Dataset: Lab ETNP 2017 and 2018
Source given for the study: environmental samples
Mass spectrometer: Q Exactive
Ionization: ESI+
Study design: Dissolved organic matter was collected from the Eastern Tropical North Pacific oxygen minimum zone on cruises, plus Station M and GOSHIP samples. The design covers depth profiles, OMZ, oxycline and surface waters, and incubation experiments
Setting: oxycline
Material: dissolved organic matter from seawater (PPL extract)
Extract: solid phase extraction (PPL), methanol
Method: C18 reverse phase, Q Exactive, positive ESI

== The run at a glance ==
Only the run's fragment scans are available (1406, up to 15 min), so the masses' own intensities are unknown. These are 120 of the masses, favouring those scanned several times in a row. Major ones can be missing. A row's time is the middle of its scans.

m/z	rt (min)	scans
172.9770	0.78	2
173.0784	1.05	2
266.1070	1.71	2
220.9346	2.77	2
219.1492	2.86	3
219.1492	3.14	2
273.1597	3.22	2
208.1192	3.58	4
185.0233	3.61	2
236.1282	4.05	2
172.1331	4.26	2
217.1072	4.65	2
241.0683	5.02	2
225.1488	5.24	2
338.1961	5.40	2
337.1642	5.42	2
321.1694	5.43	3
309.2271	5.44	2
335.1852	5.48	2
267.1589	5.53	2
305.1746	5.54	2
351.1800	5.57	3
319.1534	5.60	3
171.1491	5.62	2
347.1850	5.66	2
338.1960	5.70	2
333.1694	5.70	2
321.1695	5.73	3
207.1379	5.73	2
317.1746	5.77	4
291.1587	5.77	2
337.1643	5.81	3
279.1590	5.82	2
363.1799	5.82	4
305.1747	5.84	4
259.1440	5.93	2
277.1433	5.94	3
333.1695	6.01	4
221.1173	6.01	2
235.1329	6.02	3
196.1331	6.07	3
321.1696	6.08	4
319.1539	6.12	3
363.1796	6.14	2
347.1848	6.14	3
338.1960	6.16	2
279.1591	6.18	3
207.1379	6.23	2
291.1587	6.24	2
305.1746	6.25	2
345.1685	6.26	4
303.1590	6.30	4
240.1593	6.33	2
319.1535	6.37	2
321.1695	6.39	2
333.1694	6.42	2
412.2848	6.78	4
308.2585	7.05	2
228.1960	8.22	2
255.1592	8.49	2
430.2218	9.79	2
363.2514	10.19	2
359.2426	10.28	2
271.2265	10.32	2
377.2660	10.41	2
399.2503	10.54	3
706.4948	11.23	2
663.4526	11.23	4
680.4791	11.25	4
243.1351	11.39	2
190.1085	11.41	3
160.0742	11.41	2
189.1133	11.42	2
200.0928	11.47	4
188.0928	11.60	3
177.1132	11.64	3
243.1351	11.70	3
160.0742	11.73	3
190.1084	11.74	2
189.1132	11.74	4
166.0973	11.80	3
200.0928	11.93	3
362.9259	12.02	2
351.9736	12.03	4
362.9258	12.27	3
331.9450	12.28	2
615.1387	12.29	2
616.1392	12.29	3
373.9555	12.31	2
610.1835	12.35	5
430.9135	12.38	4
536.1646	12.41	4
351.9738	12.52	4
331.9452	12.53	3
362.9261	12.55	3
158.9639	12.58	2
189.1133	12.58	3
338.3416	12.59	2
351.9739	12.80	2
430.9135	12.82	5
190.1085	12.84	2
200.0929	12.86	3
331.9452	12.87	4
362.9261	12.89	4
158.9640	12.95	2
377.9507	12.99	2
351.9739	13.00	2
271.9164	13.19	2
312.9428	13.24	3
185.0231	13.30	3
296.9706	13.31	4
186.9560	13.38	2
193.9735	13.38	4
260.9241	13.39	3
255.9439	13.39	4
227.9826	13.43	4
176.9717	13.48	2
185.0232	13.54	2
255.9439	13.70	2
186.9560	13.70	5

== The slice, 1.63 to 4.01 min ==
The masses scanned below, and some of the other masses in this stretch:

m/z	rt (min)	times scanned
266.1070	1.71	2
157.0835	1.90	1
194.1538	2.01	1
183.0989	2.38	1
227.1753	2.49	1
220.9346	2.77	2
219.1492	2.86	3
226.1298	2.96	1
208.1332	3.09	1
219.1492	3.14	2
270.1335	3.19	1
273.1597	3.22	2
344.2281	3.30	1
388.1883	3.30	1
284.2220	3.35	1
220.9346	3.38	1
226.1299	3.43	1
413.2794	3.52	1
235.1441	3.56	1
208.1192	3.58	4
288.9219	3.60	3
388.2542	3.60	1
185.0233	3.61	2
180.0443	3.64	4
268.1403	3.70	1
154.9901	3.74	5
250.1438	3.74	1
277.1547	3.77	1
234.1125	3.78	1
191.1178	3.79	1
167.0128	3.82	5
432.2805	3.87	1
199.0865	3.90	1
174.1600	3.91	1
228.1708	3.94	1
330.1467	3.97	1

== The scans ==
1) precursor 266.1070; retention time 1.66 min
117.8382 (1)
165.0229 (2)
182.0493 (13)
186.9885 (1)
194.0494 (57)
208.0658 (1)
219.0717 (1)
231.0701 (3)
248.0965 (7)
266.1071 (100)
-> Ion C11H16N5OS+, likely [M+H]+ of C11H15N5OS; structure open.
Peak assignments:
  182.0493 = C6H8N5S+ (loss of C5H8O)
  194.0494 = C7H8N5S+ (loss of C4H8O)
  231.0701 = C11H11N4S+ (loss of H2O + NH3)
  248.0965 = C11H14N5S+ (loss of H2O)
  266.1071 = C11H16N5OS+ precursor
Ranked candidates for C11H15N5OS [M+H]+:
  CSc1nc(NCC=C(C)CO)c2[nH]cnc2n1: 0.48
  something else: 0.52

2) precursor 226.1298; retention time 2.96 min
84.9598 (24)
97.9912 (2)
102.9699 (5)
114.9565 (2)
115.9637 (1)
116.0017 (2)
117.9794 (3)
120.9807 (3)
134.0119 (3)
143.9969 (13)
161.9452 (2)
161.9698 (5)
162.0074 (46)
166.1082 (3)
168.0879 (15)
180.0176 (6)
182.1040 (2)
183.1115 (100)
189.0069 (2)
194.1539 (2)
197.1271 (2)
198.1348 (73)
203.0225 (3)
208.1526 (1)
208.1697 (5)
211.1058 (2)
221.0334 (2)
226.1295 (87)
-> Ion C9H16N5O2+, likely [M+H]+ of C9H15N5O2; structure open.
Peak assignments:
  168.0879 = C6H10N5O+ (loss of C3H6O)
  183.1115 = C7H13N5O+•
  198.1348 = C8H16N5O+ (loss of CO)
  226.1295 = C9H16N5O2+ precursor

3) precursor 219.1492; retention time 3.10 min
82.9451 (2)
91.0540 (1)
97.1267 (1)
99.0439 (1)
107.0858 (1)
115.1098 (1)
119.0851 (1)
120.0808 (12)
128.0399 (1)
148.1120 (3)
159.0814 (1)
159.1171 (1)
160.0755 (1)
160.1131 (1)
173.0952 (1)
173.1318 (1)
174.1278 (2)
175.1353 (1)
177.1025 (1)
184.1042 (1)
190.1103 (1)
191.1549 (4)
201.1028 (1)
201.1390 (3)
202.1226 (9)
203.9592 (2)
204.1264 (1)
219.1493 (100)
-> Ion C13H19N2O+, likely [M+H]+ of C13H18N2O; structure open.
Peak assignments:
  91.0540 = C7H7+
  107.0858 = C8H11+
  119.0851 = C9H11+
  120.0808 = C8H10N+ (loss of C5H9NO)
  148.1120 = C10H14N+ (loss of C3H5NO)
  159.0814 = C11H11O+ (loss of C2H8N2)
  159.1171 = C12H15+ (loss of CH4N2O)
  160.0755 = C10H10NO+ (loss of C3H9N)
  160.1131 = C11H14N+ (loss of C2H5NO)
  173.0952 = C12H13O+ (loss of CH6N2)
  174.1278 = C12H16N+ (loss of CH3NO)
  177.1025 = C10H13N2O+ (loss of C3H6)
  191.1549 = C12H19N2+ (loss of CO)
  201.1390 = C13H17N2+ (loss of H2O)
  202.1226 = C13H16NO+ (loss of NH3)
  219.1493 = C13H19N2O+ precursor

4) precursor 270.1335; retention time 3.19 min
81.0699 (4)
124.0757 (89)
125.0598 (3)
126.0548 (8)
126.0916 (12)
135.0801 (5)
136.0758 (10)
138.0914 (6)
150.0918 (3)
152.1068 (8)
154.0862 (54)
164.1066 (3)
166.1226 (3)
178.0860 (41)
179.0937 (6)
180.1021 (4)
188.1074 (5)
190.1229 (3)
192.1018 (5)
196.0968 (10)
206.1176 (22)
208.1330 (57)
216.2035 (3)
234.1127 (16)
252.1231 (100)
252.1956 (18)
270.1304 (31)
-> Ion C13H20NO5+, likely [M+H]+ of C13H19NO5; structure open.
Peak assignments:
  124.0757 = C7H10NO+
  126.0548 = C6H8NO2+
  126.0916 = C7H12NO+
  135.0801 = C9H11O+
  136.0758 = C8H10NO+
  138.0914 = C8H12NO+
  152.1068 = C9H14NO+
  154.0862 = C8H12NO2+
  178.0860 = C10H12NO2+ (loss of C3H8O3)
  188.1074 = C12H14NO+
  192.1018 = C11H14NO2+ (loss of C2H6O3)
  196.0968 = C10H14NO3+ (loss of C3H6O2)
  206.1176 = C12H16NO2+ (loss of CH2O2 + H2O)
  208.1330 = C12H18NO2+ (loss of CH2O3)
  234.1127 = C13H16NO3+ (loss of 2 H2O)
  252.1231 = C13H18NO4+ (loss of H2O)

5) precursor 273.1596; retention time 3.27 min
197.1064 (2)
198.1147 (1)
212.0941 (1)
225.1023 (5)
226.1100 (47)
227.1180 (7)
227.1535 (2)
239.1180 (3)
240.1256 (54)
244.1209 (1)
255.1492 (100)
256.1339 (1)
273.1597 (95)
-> Ion C16H21N2O2+, likely [M+H]+ of C16H20N2O2; structure open.
Peak assignments:
  225.1023 = C14H13N2O+
  226.1100 = C14H14N2O+•
  227.1180 = C14H15N2O+ (loss of C2H6O)
  240.1256 = C15H16N2O+•
  255.1492 = C16H19N2O+ (loss of H2O)
  273.1597 = C16H21N2O2+ precursor

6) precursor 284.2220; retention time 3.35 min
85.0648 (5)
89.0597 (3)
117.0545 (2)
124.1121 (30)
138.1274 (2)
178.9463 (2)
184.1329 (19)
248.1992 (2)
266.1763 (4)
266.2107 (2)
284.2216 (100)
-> Ion formula C16H30NO3+; adduct and structure open.
Peak assignments:
  85.0648 = C5H9O+
  117.0545 = C5H9O3+
  124.1121 = C8H14N+
  138.1274 = C9H16N+
  184.1329 = C10H18NO2+
  266.2107 = C16H28NO2+ (loss of H2O)
  284.2216 = C16H30NO3+ precursor

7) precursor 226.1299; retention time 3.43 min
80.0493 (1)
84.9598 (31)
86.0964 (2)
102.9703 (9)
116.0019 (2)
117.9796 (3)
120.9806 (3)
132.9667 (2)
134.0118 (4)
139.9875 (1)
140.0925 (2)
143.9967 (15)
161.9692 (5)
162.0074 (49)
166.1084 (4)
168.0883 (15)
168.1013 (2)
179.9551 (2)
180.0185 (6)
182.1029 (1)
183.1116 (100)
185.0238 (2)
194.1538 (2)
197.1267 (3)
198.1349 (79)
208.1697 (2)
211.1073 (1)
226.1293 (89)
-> Ion C9H16N5O2+, likely [M+H]+ of C9H15N5O2; structure open.
Peak assignments:
  168.0883 = C6H10N5O+ (loss of C3H6O)
  183.1116 = C7H13N5O+•
  198.1349 = C8H16N5O+ (loss of CO)
  226.1293 = C9H16N5O2+ precursor

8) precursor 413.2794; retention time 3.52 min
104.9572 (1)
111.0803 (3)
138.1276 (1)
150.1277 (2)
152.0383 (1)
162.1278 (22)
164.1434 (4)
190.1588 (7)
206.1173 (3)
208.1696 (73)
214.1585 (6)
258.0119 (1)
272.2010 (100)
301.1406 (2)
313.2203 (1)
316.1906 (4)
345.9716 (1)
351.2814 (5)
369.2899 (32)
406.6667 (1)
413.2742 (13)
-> Ion C25H37N2O3+, likely [M+H]+ of C25H36N2O3; structure open.
Peak assignments:
  162.1278 = C11H16N+
  190.1588 = C13H20N+
  208.1696 = C13H22NO+
  214.1585 = C15H20N+
  272.2010 = C18H26NO+
  369.2899 = C24H37N2O+ (loss of CO2)

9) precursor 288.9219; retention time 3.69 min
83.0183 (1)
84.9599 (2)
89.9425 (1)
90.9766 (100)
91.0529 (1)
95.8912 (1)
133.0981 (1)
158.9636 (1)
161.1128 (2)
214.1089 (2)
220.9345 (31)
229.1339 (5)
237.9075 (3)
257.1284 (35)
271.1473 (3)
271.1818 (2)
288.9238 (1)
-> Reads as inorganic or metal-containing ion.

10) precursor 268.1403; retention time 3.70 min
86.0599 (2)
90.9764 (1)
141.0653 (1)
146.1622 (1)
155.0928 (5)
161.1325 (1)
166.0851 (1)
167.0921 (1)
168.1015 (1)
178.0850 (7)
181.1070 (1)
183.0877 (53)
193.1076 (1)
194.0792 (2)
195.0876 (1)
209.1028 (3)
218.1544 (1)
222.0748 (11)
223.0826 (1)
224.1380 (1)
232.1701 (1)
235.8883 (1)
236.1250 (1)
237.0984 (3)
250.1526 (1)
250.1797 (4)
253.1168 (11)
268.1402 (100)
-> Unassigned.

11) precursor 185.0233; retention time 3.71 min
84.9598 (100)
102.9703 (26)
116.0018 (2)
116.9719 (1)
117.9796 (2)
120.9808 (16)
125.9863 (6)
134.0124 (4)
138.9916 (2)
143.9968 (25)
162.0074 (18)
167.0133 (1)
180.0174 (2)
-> Likely calcium adduct ion: CaC5H9N2O3+.

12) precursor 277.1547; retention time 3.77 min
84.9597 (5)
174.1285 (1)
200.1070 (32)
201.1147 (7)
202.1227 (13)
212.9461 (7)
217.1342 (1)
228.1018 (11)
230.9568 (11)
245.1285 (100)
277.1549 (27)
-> Ion formula probably C15H21N2O3+.
Peak assignments:
  200.1070 = C13H14NO+ (loss of C2H7NO2)
  202.1227 = C13H16NO+ (loss of C2H5NO2)
  228.1018 = C14H14NO2+
  245.1285 = C14H17N2O2+ (loss of CH4O)
  277.1549 = C15H21N2O3+ precursor

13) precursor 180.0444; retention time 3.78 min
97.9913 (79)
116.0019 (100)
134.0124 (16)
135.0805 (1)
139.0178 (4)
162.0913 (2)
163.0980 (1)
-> Likely calcium adduct ion: CaC6H10N3O+.

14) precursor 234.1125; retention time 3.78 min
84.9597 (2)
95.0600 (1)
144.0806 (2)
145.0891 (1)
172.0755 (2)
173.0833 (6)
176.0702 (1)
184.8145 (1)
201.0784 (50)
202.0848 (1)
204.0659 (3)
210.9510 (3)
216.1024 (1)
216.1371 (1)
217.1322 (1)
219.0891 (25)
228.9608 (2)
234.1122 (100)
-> Ion C13H16NO3+, likely [M+H]+ of C13H15NO3; structure open.
Peak assignments:
  144.0806 = C10H10N+ (loss of C3H6O3)
  173.0833 = C11H11NO+•
  201.0784 = C12H11NO2+•
  204.0659 = C11H10NO3+ (loss of C2H6)
  219.0891 = C12H13NO3+•
  234.1122 = C13H16NO3+ precursor

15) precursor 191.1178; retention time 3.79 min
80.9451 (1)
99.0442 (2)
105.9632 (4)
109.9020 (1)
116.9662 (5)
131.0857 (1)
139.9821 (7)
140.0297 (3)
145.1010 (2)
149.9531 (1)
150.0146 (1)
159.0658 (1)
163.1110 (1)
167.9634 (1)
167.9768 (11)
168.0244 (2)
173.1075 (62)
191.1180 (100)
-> Ion formula probably C11H15N2O+.
Peak assignments:
  173.1075 = C11H13N2+ (loss of H2O)
  191.1180 = C11H15N2O+ precursor

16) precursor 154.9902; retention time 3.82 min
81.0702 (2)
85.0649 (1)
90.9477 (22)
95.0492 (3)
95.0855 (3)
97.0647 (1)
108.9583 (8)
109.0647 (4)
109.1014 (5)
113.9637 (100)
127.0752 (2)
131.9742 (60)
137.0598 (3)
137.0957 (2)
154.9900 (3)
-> Likely iron adduct ion: FeC4H7N2O+.

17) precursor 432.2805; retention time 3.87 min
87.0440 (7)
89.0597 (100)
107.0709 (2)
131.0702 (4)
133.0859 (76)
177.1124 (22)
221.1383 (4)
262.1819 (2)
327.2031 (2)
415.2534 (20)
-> Likely Nonaethylene glycol, OCCOCCOCCOCCOCCOCCOCCOCCOCCO (C18H38O10, [M+NH4]+). Likely class: Organooxygen compounds.
Peak assignments:
  87.0440 = C4H7O2+
  89.0597 = C4H9O2+ from *CCOCCO
  133.0859 = C6H13O3+ from *CCOCCOCCO
  177.1124 = C8H17O4+ from *CCOCCOCCOCCO
  221.1383 = C10H21O5+ from *CCOCCOCCOCCOCCO
  415.2534 = C18H39O10+ (loss of NH3)
Ranked candidates for C18H38O10 [M+NH4]+:
  Nonaethylene glycol, OCCOCCOCCOCCOCCOCCOCCOCCOCCO: 0.88
  something else: 0.12

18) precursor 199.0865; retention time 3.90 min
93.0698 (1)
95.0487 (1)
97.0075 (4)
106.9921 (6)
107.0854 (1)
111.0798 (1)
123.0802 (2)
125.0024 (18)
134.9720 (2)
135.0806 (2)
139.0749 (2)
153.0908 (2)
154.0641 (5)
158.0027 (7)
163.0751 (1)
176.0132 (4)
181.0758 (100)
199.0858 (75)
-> Ion formula probably C12H11N2O+. This spectrum alone may not be enough to confirm it.
Peak assignments:
  181.0758 = C12H9N2+ (loss of H2O)
  199.0858 = C12H11N2O+ precursor

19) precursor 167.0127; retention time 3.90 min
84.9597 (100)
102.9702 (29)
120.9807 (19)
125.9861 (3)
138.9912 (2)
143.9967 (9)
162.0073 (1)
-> Reads as inorganic or metal-containing ion.

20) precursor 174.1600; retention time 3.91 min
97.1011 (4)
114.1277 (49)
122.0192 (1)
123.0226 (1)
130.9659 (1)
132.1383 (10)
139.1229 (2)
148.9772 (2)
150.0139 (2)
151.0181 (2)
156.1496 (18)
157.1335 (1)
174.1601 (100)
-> Ion C8H20N3O+, likely [M+H]+ of C8H19N3O; structure open.
Peak assignments:
  97.1011 = C7H13+ (loss of CH7N3O)
  114.1277 = C7H16N+ (loss of CH4N2O)
  132.1383 = C7H18NO+ (loss of CH2N2)
  156.1496 = C8H18N3+ (loss of H2O)
  174.1601 = C8H20N3O+ precursor
Ranked candidates for C8H19N3O [M+H]+:
  2-(6-hydroxyheptyl)guanidine, CC(O)CCCCCN=C(N)N: 0.09
  2-(3-hydroxyheptyl)guanidine, CCCCC(O)CCN=C(N)N: 0.08
  something else: 0.83

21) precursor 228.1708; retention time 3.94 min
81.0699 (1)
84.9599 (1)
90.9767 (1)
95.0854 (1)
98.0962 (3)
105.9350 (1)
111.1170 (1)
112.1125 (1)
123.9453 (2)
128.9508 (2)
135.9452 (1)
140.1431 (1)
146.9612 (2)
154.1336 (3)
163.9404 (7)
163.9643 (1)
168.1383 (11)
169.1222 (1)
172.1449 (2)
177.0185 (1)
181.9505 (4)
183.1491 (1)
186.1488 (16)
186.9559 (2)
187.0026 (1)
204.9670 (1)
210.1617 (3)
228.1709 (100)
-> Ion formula probably C11H22N3O2+. This spectrum alone may not be enough to confirm it.
Peak assignments:
  81.0699 = C6H9+
  95.0854 = C7H11+
  98.0962 = C6H12N+
  111.1170 = C8H15+
  112.1125 = C7H14N+
  140.1431 = C9H18N+ (loss of C2H4N2O2)
  154.1336 = C8H16N3+ (loss of C3H6O2)
  168.1383 = C10H18NO+ (loss of CH4N2O)
  169.1222 = C10H17O2+ (loss of CH5N3)
  172.1449 = C8H18N3O+ (loss of C3H4O)
  183.1491 = C10H19N2O+ (loss of CH3NO)
  186.1488 = C10H20NO2+ (loss of CH2N2)
  228.1709 = C11H22N3O2+ precursor

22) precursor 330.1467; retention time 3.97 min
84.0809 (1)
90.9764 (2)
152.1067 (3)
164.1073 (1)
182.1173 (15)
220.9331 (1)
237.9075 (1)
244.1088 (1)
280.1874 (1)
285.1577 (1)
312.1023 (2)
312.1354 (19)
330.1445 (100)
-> Mass differences fit H2O to 312.1354. Fragments with one fitting formula: 164.1073 C10H14NO+, 84.0809 C5H10N+.

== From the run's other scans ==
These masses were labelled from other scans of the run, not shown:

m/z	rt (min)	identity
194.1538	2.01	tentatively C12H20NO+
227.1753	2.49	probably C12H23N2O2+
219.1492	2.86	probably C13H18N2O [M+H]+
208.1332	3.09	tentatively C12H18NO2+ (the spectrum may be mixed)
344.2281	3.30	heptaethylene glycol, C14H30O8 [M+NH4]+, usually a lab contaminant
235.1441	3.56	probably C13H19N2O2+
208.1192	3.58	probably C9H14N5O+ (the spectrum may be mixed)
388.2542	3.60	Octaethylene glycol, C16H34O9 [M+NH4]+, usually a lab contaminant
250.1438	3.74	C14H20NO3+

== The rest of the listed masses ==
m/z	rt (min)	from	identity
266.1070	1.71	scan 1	probably C11H15N5OS [M+H]+
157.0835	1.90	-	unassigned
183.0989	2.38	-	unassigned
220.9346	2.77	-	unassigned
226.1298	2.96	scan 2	probably C9H15N5O2 [M+H]+
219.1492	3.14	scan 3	probably C13H18N2O [M+H]+
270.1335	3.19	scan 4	probably C13H19NO5 [M+H]+
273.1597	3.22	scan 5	probably C16H20N2O2 [M+H]+
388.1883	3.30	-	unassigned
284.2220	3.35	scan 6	C16H30NO3+
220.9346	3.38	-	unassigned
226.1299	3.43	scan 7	probably C9H15N5O2 [M+H]+
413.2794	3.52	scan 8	probably C25H36N2O3 [M+H]+
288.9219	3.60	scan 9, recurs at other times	probably an inorganic or metal-containing ion (perhaps background, or a peak's tail)
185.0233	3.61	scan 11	probably a calcium adduct ion
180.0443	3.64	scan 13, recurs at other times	probably a calcium adduct ion (perhaps background, or a peak's tail)
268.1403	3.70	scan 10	unassigned
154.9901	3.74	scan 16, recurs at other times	probably an iron adduct ion (perhaps background, or a peak's tail)
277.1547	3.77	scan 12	tentatively C15H21N2O3+
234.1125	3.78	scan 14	probably C13H15NO3 [M+H]+
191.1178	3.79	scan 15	tentatively C11H15N2O+
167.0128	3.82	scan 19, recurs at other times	probably an inorganic or metal-containing ion (perhaps background, or a peak's tail)
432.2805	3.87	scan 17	likely Nonaethylene glycol, C18H38O10 [M+NH4]+, usually a lab contaminant
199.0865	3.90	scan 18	tentatively C12H11N2O+
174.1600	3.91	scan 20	probably C8H19N3O [M+H]+
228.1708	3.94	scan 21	tentatively C11H22N3O2+
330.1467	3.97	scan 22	unassigned